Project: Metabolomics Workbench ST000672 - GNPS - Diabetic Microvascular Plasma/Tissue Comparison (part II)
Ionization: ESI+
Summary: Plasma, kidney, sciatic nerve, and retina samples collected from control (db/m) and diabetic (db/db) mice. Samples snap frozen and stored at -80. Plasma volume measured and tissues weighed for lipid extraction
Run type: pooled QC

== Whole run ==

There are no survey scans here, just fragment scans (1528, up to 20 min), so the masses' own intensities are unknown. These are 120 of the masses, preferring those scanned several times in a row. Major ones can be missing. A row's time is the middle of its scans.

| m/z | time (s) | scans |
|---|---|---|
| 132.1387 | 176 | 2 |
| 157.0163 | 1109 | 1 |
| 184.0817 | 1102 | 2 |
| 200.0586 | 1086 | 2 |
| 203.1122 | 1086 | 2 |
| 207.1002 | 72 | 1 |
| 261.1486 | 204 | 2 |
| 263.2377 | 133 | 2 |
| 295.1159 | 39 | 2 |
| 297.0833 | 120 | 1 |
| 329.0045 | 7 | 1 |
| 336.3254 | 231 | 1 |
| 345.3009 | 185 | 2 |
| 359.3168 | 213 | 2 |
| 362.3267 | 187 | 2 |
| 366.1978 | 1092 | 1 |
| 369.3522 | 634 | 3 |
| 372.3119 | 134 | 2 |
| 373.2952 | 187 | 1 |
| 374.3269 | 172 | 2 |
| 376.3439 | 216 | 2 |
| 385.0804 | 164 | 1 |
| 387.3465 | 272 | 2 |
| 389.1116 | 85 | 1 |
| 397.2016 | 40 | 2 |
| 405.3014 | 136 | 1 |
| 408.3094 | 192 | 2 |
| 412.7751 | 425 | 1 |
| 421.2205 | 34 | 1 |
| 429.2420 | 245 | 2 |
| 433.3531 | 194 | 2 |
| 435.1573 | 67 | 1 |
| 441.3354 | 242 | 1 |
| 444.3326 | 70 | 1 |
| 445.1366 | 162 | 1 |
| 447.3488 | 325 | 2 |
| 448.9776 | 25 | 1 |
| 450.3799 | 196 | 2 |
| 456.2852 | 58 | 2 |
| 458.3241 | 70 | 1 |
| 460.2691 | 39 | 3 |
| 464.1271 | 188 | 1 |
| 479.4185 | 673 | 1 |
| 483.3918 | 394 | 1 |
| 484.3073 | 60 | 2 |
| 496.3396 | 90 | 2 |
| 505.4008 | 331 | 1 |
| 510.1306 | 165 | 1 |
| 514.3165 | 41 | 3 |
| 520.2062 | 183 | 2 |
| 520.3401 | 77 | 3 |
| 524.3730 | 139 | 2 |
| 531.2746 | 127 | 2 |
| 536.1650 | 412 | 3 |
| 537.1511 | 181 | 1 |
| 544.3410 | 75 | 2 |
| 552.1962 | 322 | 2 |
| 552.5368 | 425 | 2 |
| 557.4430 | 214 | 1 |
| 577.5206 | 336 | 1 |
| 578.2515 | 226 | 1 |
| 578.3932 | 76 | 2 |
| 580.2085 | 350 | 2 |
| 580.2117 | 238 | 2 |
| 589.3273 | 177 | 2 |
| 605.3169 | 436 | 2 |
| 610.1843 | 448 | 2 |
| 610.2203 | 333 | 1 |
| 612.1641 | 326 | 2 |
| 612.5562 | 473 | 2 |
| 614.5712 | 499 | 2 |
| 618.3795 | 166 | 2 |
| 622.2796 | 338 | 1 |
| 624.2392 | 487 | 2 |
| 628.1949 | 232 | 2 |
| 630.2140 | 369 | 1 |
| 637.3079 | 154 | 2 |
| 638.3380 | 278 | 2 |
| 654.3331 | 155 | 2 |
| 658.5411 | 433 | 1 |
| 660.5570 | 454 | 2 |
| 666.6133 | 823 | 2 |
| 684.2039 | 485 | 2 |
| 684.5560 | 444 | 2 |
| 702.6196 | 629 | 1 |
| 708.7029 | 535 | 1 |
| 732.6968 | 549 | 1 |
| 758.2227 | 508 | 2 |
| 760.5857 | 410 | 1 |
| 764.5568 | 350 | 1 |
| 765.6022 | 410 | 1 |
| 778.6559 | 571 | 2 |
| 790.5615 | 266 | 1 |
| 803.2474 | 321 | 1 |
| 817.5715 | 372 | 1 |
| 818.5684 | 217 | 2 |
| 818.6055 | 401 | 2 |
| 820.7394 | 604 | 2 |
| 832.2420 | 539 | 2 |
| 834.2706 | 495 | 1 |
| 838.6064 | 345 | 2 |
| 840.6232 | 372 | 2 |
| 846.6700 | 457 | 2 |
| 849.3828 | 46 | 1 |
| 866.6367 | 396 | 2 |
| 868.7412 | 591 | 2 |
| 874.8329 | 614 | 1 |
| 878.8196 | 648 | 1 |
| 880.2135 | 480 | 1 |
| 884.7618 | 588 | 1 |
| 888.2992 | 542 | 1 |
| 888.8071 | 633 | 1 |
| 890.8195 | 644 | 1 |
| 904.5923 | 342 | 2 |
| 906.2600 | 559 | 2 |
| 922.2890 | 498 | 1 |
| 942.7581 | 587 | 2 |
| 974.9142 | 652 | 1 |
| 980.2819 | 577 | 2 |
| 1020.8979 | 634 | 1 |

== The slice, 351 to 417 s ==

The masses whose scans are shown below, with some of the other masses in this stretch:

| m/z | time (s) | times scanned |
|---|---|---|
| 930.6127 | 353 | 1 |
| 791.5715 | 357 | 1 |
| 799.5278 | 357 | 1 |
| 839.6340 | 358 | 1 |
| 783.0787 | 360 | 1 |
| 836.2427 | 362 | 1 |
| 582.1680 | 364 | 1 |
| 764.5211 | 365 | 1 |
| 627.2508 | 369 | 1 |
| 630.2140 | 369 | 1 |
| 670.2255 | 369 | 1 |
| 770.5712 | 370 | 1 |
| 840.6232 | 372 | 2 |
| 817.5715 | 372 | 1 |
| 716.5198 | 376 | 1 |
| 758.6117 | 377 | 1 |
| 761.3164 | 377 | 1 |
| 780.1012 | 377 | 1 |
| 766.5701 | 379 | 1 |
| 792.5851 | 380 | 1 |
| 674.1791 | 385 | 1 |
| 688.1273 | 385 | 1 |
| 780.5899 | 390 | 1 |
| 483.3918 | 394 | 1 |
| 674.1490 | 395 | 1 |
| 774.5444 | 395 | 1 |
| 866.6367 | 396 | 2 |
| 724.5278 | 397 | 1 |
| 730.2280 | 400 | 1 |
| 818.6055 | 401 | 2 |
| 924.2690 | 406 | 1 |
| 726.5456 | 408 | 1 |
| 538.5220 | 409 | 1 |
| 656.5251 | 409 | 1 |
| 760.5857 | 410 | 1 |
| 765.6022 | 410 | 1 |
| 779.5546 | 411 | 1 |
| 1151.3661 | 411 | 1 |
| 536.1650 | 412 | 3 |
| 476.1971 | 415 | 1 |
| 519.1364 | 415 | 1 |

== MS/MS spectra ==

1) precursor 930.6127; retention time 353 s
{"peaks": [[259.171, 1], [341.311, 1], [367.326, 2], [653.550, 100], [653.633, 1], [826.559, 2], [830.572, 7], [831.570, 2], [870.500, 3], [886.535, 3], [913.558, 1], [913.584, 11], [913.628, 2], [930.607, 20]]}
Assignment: [M+NH4]+ of PI 40:5, C49H85O13P (rule-based lipid annotation).

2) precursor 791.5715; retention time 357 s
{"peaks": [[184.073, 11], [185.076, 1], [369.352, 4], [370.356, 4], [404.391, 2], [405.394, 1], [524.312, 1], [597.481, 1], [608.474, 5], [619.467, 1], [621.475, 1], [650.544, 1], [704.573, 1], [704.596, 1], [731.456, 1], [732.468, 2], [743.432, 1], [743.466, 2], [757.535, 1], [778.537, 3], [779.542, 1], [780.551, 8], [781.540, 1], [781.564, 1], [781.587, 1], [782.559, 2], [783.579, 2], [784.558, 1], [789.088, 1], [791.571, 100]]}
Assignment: Tentative composition C45H80N2O7P+. This ion alone may not settle the call. Confidence 0.76.

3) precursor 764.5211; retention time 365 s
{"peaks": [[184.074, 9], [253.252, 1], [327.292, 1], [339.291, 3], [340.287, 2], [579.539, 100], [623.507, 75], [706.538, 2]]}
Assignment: Precursor loses C2H8NO4P to 623.507. Tentative composition C43H75NO8P+. This scan alone may not settle the call. Confidence 0.83.

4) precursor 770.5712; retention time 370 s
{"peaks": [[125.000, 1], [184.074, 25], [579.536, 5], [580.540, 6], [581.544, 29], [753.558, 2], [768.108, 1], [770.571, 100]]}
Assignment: Fragment formulas: 579.536 C37H71O4+, 184.074 C5H15NO4P+. Formula only (level 4): ion C43H81NO8P+; adduct uncertain.

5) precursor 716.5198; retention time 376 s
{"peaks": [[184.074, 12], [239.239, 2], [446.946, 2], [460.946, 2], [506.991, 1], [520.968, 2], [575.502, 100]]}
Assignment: The ion is best explained as C39H75NO8P+.

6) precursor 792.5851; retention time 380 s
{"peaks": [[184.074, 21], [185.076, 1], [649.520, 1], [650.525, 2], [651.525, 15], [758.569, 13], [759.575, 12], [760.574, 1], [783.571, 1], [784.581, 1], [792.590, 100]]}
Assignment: Likely the lipid PC O-38:6 (C46H82NO7P, [M+H]+). Confidence 0.84.

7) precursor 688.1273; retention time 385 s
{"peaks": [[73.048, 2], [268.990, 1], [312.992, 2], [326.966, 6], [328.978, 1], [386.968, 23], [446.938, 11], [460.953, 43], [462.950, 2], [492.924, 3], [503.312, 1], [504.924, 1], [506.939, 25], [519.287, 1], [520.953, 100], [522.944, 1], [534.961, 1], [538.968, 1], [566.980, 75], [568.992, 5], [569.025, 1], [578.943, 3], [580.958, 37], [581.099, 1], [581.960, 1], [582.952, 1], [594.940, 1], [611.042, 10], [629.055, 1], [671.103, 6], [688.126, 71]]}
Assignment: Likely inorganic or metal-containing ion. Confidence 0.80.

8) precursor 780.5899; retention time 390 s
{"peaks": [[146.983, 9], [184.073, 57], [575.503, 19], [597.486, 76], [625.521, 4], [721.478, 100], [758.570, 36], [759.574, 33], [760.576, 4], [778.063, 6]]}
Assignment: Tentative composition C43H84NNaO7P+. This ion alone may not settle the call.

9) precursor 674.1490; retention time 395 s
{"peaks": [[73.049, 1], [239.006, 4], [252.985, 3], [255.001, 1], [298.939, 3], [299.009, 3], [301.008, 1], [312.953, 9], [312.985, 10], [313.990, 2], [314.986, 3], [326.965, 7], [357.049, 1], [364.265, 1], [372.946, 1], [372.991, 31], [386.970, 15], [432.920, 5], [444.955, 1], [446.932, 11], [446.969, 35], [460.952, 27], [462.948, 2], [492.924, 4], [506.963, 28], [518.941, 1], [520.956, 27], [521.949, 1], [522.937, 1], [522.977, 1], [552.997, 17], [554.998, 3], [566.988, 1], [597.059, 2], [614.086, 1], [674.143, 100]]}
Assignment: Likely inorganic or metal-containing ion. Confidence 0.80.

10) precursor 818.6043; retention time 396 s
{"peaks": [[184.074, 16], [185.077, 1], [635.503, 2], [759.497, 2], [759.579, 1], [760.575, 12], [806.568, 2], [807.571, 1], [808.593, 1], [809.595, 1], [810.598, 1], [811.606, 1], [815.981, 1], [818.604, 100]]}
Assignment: Lipid: PC O-40:7 (C48H84NO7P, [M+H]+).

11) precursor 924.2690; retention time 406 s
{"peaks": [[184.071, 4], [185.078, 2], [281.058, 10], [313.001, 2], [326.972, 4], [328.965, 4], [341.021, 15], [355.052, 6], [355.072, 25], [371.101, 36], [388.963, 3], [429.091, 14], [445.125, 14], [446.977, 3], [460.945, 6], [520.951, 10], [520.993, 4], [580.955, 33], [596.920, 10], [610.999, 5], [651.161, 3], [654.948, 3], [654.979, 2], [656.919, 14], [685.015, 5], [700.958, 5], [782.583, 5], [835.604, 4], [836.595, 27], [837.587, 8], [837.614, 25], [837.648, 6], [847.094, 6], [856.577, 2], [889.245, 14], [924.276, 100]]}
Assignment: Likely siloxane background ion. This scan alone may not settle the call. Confidence 0.93.

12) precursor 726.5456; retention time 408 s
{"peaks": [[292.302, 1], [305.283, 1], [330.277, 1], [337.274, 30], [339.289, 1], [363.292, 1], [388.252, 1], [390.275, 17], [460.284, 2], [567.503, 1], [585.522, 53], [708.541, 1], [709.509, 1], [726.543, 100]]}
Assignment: The ion is C41H77NO7P+. Confidence 0.99.

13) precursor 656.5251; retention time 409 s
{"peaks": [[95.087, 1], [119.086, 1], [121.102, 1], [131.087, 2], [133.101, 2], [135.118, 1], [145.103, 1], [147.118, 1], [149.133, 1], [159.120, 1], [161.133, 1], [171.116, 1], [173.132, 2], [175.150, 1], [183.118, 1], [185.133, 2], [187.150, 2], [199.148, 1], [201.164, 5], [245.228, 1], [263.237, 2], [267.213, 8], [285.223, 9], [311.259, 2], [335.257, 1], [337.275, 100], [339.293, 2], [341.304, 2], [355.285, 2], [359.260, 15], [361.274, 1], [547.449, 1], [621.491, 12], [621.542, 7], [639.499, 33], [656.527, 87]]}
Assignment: DG 18:2_20:5, C41H66O5, [M+NH4]+; diacylglycerol by its class-specific fragments. Chain lengths come from the fragments; sn-positions and double-bond positions are open.

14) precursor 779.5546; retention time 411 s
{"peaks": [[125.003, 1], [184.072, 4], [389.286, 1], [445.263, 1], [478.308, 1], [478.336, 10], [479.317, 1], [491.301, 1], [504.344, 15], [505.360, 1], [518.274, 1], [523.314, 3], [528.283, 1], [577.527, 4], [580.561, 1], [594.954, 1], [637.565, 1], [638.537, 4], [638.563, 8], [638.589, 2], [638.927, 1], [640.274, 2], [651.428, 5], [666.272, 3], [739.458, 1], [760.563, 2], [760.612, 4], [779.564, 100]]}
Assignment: Precursor loses C2H8NO4P to 638.537. Tentative composition C40H80N2O10P+.

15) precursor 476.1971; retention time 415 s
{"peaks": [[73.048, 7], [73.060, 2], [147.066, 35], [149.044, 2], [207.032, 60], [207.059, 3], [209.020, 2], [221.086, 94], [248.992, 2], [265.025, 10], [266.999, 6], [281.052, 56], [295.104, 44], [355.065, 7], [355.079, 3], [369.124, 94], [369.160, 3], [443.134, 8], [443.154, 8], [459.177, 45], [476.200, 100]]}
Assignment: Likely siloxane background ion. Confidence 0.95.

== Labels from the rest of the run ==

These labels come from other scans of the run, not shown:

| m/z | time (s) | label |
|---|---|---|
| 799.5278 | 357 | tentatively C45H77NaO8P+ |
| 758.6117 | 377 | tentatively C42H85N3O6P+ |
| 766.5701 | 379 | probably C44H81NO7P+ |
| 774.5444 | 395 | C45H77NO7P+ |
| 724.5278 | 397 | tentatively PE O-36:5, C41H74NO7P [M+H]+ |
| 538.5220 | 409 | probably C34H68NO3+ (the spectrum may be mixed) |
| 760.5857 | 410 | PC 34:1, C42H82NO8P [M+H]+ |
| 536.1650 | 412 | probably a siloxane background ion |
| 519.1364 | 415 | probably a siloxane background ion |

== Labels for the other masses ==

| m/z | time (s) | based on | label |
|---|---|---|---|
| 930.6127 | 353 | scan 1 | PI 40:5, C49H85O13P [M+NH4]+ |
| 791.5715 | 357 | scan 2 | tentatively C45H80N2O7P+ |
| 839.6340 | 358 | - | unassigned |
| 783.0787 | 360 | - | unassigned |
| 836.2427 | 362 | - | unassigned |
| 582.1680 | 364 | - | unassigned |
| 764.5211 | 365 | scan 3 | tentatively C43H75NO8P+ |
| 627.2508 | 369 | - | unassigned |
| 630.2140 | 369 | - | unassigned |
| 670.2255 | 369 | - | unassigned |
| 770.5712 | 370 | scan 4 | C43H81NO8P+ |
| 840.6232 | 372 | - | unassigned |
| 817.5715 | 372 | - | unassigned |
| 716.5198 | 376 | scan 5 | C39H75NO8P+ |
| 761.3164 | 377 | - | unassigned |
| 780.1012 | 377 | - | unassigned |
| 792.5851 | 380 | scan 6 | likely PC O-38:6, C46H82NO7P [M+H]+ |
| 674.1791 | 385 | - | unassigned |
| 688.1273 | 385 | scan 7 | probably an inorganic or metal-containing ion |
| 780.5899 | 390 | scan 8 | tentatively C43H84NNaO7P+ |
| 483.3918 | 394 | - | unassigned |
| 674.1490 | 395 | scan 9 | probably an inorganic or metal-containing ion |
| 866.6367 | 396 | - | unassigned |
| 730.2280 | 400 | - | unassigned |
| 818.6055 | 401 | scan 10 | PC O-40:7, C48H84NO7P [M+H]+ |
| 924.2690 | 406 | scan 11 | probably a siloxane background ion |
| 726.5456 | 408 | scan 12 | C41H77NO7P+ |
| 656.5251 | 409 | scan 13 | DG 18:2_20:5, C41H66O5 [M+NH4]+ |
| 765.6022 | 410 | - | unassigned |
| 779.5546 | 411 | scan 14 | tentatively C40H80N2O10P+ |
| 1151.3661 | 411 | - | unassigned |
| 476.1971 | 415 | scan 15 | probably a siloxane background ion |